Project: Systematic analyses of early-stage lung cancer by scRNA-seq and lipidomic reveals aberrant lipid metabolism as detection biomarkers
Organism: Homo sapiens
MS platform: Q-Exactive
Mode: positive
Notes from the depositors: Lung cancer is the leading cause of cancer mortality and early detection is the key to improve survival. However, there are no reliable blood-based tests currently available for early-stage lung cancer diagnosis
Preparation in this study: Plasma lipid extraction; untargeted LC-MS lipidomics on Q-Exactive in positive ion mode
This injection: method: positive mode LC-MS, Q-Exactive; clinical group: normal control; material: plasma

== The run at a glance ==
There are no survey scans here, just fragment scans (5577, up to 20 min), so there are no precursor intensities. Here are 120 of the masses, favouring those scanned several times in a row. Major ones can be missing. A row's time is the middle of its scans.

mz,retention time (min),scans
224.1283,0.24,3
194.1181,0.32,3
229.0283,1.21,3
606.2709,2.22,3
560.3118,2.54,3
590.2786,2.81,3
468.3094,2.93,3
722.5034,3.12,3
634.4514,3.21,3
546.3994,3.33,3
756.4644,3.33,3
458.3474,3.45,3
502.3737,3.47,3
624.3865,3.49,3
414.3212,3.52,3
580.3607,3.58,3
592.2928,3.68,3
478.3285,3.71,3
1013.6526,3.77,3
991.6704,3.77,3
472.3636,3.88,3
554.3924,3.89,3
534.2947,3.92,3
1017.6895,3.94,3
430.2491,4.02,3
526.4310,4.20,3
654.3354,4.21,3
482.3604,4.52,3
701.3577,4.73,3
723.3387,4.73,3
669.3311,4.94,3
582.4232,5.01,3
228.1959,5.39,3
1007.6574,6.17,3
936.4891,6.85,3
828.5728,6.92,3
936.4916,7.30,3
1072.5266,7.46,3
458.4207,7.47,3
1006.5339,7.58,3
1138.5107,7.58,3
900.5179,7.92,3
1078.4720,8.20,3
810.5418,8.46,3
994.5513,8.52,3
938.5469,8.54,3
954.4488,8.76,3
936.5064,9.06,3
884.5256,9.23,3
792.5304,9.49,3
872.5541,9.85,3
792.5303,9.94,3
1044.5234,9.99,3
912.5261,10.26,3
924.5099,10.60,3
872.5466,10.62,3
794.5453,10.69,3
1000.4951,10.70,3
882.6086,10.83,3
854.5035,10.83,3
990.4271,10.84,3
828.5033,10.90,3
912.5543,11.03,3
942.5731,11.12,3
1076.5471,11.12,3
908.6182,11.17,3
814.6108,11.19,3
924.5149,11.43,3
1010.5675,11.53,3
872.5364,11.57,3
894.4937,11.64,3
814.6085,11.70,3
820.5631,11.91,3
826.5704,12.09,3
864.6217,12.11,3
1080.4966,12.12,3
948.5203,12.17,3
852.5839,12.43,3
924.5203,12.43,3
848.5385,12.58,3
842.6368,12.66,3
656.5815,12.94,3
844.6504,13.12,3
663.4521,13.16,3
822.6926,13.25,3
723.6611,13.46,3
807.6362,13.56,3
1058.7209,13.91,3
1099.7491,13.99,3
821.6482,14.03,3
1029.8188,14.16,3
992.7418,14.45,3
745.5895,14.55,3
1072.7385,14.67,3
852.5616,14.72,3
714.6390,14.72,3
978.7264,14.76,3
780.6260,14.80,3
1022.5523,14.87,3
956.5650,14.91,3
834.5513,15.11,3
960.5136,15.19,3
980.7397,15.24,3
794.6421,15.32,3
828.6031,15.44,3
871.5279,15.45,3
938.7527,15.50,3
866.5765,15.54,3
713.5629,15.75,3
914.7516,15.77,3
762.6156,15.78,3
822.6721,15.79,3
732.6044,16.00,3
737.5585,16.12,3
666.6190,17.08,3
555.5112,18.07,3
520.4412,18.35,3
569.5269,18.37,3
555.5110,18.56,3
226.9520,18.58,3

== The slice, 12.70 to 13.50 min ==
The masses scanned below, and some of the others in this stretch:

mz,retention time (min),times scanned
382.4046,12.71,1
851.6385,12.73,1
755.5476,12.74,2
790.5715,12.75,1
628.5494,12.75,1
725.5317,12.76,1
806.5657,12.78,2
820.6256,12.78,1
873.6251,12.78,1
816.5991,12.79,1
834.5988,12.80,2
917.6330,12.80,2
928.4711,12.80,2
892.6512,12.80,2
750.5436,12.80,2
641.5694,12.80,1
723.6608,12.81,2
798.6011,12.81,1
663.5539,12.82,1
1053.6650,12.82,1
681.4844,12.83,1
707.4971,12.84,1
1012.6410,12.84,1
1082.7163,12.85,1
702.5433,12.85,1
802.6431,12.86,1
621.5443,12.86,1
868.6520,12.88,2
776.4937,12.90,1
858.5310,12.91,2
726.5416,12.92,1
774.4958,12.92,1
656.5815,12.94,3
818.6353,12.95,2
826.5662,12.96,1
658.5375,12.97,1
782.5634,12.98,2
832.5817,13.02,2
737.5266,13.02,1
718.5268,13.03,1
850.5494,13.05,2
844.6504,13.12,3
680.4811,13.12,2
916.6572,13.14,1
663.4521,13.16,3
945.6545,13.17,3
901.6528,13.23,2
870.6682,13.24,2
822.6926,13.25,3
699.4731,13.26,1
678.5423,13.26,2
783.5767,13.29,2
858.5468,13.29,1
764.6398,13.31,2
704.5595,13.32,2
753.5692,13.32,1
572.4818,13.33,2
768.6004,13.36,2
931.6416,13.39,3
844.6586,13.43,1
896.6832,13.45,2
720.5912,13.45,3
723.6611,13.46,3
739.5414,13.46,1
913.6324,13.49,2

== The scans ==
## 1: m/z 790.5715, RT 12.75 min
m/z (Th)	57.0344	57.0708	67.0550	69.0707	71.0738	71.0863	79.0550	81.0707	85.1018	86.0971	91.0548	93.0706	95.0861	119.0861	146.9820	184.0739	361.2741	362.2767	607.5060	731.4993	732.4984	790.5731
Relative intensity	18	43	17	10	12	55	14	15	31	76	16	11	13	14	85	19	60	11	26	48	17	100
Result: Tentatively the lipid PC O-36:4 (C44H82NO7P, [M+Na]+).
Peak formulas, by exact mass: 790.5731 C44H82NNaO7P+ (precursor) | 732.4984 C40H72NNaO7P+ (C4H10 lost) | 731.4993 C41H73NaO7P+ (C3H9N lost) | 146.9820 C2H5NaO4P+ | 119.0861 C9H11+ | 95.0861 C7H11+ | 93.0706 C7H9+ | 91.0548 C7H7+ | 86.0971 C5H12N+ | 85.1018 C6H13+ | 81.0707 C6H9+ | 79.0550 C6H7+ | 71.0863 C5H11+ | 69.0707 C5H9+ | 67.0550 C5H7+ | 57.0708 C4H9+ | 57.0344 C3H5O+

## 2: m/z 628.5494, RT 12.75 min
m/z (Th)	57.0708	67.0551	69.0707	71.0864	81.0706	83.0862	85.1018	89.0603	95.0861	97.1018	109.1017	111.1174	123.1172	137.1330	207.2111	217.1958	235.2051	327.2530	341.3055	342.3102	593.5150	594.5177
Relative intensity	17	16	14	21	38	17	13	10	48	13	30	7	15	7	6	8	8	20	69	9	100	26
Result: Ion formula probably C37H74NO6+.
Peak formulas, by exact mass: 593.5150 C37H69O5+ (H2O + NH3 lost) | 341.3055 C21H41O3+ | 327.2530 C19H35O4+ | 235.2051 C16H27O+ | 217.1958 C16H25+ | 207.2111 C15H27+ | 137.1330 C10H17+ | 123.1172 C9H15+ | 111.1174 C8H15+ | 109.1017 C8H13+ | 97.1018 C7H13+ | 95.0861 C7H11+ | 85.1018 C6H13+ | 83.0862 C6H11+ | 81.0706 C6H9+ | 71.0864 C5H11+ | 69.0707 C5H9+ | 67.0551 C5H7+ | 57.0708 C4H9+

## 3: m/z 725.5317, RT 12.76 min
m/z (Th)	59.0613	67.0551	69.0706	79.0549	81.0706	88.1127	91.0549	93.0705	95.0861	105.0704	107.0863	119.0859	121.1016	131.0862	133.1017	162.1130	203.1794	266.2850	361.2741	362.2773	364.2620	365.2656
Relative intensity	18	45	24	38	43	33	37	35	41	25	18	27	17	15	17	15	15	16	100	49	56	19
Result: Likely the lipid PE O-36:5 (C41H74NO7P, [M+H]+). What was isolated is the M+1 isotope of that ion.

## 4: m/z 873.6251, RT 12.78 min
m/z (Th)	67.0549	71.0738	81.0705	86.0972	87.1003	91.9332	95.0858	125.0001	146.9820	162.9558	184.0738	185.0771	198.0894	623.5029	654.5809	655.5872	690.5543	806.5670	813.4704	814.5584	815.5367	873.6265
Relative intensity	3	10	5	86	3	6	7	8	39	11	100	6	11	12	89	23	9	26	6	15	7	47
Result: Mass differences fit C3H9N to 814.5584. Small ions: 95.0858 C7H11+, 86.0972 C5H12N+, 81.0705 C6H9+. No confident formula. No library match.

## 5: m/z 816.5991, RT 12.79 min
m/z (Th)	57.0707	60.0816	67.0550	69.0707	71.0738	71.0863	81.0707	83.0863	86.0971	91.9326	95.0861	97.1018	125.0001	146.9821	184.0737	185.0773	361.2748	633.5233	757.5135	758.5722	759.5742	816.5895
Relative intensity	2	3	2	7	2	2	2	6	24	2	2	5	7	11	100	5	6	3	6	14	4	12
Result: Small ions: 86.0971 C5H12N+, 83.0863 C6H11+, 69.0707 C5H9+. No confident formula. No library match.

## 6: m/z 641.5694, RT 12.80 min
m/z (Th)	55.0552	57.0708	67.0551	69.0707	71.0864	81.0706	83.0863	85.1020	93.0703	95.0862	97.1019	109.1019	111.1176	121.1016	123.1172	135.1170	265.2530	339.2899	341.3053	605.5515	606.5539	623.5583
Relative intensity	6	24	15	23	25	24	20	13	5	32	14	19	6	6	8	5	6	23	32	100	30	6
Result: Ion formula probably C39H77O6+.
Peak formulas, by exact mass: 605.5515 C39H73O4+ (2 H2O lost) | 341.3053 C21H41O3+ | 339.2899 C21H39O3+ | 265.2530 C18H33O+ | 135.1170 C10H15+ | 123.1172 C9H15+ | 121.1016 C9H13+ | 111.1176 C8H15+ | 109.1019 C8H13+ | 97.1019 C7H13+ | 95.0862 C7H11+ | 93.0703 C7H9+ | 85.1020 C6H13+ | 83.0863 C6H11+ | 81.0706 C6H9+ | 71.0864 C5H11+ | 69.0707 C5H9+ | 67.0551 C5H7+ | 57.0708 C4H9+ | 55.0552 C4H7+

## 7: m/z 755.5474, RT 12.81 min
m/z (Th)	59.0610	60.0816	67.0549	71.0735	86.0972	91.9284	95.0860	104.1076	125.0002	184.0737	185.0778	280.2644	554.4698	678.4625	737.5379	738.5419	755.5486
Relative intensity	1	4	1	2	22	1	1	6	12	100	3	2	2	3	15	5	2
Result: Mass differences fit H2O to 737.5379. Small ions: 104.1076 C5H14NO+, 86.0972 C5H12N+. No confident formula. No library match.

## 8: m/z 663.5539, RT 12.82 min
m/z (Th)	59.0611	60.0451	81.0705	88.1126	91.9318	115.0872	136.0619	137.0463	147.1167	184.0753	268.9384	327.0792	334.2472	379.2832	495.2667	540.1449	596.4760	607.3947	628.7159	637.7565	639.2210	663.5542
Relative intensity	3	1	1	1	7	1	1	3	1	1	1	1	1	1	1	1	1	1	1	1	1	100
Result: Small ions: 115.0872 C5H11N2O+, 88.1126 C5H14N+, 81.0705 C6H9+, 60.0451 C2H6NO+, 59.0611 C2H7N2+. No confident formula. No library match.

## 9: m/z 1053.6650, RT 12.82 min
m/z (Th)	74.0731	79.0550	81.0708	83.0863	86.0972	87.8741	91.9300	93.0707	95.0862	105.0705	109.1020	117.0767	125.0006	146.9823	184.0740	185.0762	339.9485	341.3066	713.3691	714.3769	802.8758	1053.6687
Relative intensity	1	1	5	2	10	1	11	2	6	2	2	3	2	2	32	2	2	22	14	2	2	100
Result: Small ions: 109.1020 C8H13+, 105.0705 C8H9+, 95.0862 C7H11+, 93.0707 C7H9+, 86.0972 C5H12N+, 83.0863 C6H11+, 81.0708 C6H9+. No confident formula. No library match.

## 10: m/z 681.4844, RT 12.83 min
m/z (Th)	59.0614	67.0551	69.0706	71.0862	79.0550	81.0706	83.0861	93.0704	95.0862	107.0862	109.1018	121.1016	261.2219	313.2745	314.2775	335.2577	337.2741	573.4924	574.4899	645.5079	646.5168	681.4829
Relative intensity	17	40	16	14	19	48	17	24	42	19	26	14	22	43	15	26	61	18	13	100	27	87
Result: Mass differences fit HCl to 645.5079. Small ions: 121.1016 C9H13+, 109.1018 C8H13+, 107.0862 C8H11+, 95.0862 C7H11+, 93.0704 C7H9+, 83.0861 C6H11+, 81.0706 C6H9+, 79.0550 C6H7+, 71.0862 C5H11+, 69.0706 C5H9+, 67.0551 C5H7+, 59.0614 C2H7N2+. No confident formula. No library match.

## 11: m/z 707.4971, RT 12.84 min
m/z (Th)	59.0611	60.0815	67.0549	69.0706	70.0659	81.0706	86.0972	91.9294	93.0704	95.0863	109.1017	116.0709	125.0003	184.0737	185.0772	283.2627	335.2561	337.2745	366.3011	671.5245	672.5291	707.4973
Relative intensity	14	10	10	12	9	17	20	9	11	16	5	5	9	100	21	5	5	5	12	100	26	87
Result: Mass differences fit HCl to 671.5245. Small ions: 116.0709 C5H10NO2+, 109.1017 C8H13+, 95.0863 C7H11+, 93.0704 C7H9+, 86.0972 C5H12N+, 81.0706 C6H9+, 70.0659 C4H8N+, 69.0706 C5H9+, 67.0549 C5H7+, 60.0815 C3H10N+, 59.0611 C2H7N2+. No confident formula. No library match.

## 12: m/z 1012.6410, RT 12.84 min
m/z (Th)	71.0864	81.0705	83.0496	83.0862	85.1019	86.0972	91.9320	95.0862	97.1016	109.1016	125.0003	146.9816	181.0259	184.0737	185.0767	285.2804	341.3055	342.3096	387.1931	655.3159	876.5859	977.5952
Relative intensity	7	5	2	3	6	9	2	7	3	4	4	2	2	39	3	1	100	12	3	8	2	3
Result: Small ions: 95.0862 C7H11+, 86.0972 C5H12N+, 85.1019 C6H13+, 71.0864 C5H11+. No confident formula. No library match.

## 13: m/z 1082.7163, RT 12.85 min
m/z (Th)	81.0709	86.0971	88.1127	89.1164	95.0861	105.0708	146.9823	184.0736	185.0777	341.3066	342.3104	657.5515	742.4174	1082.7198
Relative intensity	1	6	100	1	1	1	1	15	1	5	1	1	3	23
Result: Small ions: 88.1127 C5H14N+, 86.0971 C5H12N+. No confident formula. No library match.

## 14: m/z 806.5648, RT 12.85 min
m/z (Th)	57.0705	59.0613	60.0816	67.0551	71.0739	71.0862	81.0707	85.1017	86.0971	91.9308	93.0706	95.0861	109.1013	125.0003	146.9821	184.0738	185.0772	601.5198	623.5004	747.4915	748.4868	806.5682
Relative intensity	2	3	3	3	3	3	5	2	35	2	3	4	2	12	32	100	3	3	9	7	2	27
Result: Likely the lipid PC 38:6 (C46H80NO8P, [M+H]+).
Peak formulas, by exact mass: 806.5682 C46H81NO8P+ (precursor) | 125.0003 C2H6O4P+ | 95.0861 C7H11+ | 86.0971 C5H12N+ | 81.0707 C6H9+

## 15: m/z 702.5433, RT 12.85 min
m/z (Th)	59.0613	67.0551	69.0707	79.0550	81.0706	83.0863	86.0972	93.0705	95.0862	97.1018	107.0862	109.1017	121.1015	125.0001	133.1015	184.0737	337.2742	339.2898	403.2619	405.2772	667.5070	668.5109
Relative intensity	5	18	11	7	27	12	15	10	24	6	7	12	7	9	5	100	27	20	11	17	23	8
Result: Ion formula probably C39H77NO7P+. Likely class: Glycerophospholipids.
Peak formulas, by exact mass: 667.5070 C39H72O6P+ (H2O + NH3 lost) | 405.2772 C21H42O5P+ | 403.2619 C21H40O5P+ | 339.2898 C21H39O3+ | 337.2742 C21H37O3+ | 133.1015 C10H13+ | 125.0001 C2H6O4P+ | 121.1015 C9H13+ | 109.1017 C8H13+ | 107.0862 C8H11+ | 97.1018 C7H13+ | 95.0862 C7H11+ | 93.0705 C7H9+ | 86.0972 C5H12N+ | 83.0863 C6H11+ | 81.0706 C6H9+ | 79.0550 C6H7+ | 69.0707 C5H9+ | 67.0551 C5H7+

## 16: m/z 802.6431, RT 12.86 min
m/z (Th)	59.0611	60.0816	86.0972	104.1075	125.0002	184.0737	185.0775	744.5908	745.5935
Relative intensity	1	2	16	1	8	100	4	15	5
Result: Tentatively the lipid SM 39:3;O3 (C44H85N2O7P, [M+NH4]+).
Peak formulas, by exact mass: 744.5908 C42H83NO7P+ (C2H6N2 lost) | 125.0002 C2H6O4P+ | 86.0972 C5H12N+

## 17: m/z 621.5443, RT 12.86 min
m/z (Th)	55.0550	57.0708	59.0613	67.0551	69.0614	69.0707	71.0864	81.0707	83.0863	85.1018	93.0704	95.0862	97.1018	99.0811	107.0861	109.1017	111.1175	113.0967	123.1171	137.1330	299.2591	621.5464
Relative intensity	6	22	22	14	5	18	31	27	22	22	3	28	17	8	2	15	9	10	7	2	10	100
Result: Ion formula probably C39H73O5+.
Peak formulas, by exact mass: 621.5464 C39H73O5+ (precursor) | 299.2591 C18H35O3+ | 137.1330 C10H17+ | 123.1171 C9H15+ | 113.0967 C7H13O+ | 111.1175 C8H15+ | 109.1017 C8H13+ | 107.0861 C8H11+ | 99.0811 C6H11O+ | 97.1018 C7H13+ | 95.0862 C7H11+ | 93.0704 C7H9+ | 85.1018 C6H13+ | 83.0863 C6H11+ | 81.0707 C6H9+ | 71.0864 C5H11+ | 69.0707 C5H9+ | 67.0551 C5H7+ | 57.0708 C4H9+ | 55.0550 C4H7+

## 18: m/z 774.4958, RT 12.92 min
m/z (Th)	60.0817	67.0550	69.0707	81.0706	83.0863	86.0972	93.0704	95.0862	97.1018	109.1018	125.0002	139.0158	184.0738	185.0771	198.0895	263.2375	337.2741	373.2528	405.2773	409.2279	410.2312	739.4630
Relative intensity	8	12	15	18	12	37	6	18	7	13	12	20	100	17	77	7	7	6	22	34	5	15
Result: Mass differences fit H2O + NH3 to 739.4630. Small ions: 109.1018 C8H13+, 97.1018 C7H13+, 95.0862 C7H11+, 93.0704 C7H9+, 86.0972 C5H12N+, 83.0863 C6H11+, 81.0706 C6H9+, 69.0707 C5H9+, 67.0550 C5H7+, 60.0817 C3H10N+. No confident formula. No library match.

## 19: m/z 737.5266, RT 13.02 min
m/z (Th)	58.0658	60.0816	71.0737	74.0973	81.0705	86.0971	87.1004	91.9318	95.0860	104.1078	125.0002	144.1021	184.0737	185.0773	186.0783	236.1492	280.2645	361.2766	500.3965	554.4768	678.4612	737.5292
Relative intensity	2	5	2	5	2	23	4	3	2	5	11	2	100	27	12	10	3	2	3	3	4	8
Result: Small ions: 104.1078 C5H14NO+, 86.0971 C5H12N+, 74.0973 C4H12N+. No confident formula. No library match.

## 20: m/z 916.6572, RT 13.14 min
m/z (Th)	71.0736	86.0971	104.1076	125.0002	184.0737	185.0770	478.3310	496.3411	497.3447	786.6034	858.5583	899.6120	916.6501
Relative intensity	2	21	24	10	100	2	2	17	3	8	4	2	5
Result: Small ions: 104.1076 C5H14NO+, 86.0971 C5H12N+. Often a marker: 104.1076 (choline); isomers are possible. No confident formula. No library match.

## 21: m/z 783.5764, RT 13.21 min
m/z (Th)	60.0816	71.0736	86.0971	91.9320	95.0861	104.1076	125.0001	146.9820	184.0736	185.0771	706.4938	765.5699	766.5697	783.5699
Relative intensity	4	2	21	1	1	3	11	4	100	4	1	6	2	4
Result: Tentatively the lipid SM 37:1;O2 (C42H85N2O6P, [M+K]+). This ion alone may not settle the call.
Peak formulas, by exact mass: 765.5699 C42H83KN2O5P+ (H2O lost) | 86.0971 C5H12N+

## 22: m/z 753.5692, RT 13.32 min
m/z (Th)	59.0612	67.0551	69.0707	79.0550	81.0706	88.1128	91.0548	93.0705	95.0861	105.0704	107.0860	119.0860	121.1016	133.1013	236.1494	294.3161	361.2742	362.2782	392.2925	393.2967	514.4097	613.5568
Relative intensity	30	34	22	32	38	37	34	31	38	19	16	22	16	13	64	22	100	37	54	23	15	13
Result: Small ions: 133.1013 C10H13+, 121.1016 C9H13+, 119.0860 C9H11+, 107.0860 C8H11+, 105.0704 C8H9+, 95.0861 C7H11+, 93.0705 C7H9+, 91.0548 C7H7+, 88.1128 C5H14N+, 81.0706 C6H9+, 79.0550 C6H7+, 69.0707 C5H9+, 67.0551 C5H7+, 59.0612 C2H7N2+. Often a marker: 91.0548 (benzyl or tropylium); isomers are possible. No confident formula. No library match.

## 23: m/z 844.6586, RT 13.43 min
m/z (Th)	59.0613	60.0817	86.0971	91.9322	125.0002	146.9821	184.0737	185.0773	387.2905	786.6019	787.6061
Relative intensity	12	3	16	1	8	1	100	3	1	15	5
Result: Small ions: 86.0971 C5H12N+, 59.0613 C2H7N2+. No confident formula. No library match.

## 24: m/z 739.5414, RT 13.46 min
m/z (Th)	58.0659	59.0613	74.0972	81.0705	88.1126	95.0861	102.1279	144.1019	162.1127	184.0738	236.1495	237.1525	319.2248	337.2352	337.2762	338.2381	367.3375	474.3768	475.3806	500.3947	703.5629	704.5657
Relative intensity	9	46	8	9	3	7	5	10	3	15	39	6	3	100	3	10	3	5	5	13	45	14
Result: Small ions: 95.0861 C7H11+, 81.0705 C6H9+, 74.0972 C4H12N+, 59.0613 C2H7N2+, 58.0659 C3H8N+. No confident formula. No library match.

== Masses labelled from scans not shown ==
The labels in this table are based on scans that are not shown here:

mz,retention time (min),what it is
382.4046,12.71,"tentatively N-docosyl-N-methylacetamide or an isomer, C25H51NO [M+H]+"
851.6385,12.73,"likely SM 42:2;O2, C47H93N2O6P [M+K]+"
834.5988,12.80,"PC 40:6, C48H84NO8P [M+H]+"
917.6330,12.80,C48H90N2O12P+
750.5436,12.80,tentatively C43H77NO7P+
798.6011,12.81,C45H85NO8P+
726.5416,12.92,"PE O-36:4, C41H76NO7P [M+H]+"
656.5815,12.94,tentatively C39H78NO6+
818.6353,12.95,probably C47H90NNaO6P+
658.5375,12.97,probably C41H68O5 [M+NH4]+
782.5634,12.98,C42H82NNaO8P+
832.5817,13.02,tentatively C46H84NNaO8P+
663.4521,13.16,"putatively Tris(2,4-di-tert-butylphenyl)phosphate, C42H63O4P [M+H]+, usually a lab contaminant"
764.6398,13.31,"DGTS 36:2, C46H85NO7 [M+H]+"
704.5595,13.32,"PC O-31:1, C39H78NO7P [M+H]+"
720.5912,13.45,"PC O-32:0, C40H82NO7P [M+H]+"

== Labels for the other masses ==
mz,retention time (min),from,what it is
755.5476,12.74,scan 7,unassigned
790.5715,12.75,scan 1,"tentatively PC O-36:4, C44H82NO7P [M+Na]+"
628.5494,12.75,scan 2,tentatively C37H74NO6+
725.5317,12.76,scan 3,perhaps an isotope peak of C41H75NO7P+
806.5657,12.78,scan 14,"likely PC 38:6, C46H80NO8P [M+H]+"
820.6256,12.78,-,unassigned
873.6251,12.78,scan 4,unassigned
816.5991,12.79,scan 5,unassigned
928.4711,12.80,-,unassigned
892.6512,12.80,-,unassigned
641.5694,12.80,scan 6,tentatively C39H77O6+
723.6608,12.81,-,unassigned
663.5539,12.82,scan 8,unassigned
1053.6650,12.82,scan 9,unassigned
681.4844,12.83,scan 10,unassigned
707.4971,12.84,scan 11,unassigned
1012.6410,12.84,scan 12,unassigned
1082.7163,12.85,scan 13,unassigned
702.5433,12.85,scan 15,tentatively C39H77NO7P+
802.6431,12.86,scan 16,"tentatively SM 39:3;O3, C44H85N2O7P [M+NH4]+"
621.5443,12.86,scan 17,tentatively C39H73O5+
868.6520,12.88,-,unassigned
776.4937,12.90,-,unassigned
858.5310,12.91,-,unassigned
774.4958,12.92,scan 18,unassigned
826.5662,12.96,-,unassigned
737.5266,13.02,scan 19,unassigned
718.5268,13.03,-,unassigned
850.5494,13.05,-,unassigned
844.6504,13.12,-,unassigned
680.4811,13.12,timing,"probably [M+NH4]+ of the molecule that gives 663.4521 (putatively Tris(2,4-di-tert-butylphenyl)phosphate), usually a lab contaminant"
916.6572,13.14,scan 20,unassigned
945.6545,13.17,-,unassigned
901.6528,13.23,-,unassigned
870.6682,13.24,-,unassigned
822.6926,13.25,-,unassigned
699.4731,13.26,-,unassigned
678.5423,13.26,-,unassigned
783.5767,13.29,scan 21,"tentatively SM 37:1;O2, C42H85N2O6P [M+K]+"
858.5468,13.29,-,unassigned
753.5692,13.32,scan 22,unassigned
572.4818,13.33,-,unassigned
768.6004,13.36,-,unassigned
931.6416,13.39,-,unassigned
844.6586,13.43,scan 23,unassigned
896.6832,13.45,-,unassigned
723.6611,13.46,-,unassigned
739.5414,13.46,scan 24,unassigned
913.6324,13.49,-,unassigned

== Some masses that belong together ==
- At 13.16 min, 2 masses probably come from one molecule, putatively Tris(2,4-di-tert-butylphenyl)phosphate (C42H63O4P), usually a lab contaminant: 663.4521 [M+H]+ and 680.4811 [M+NH4]+.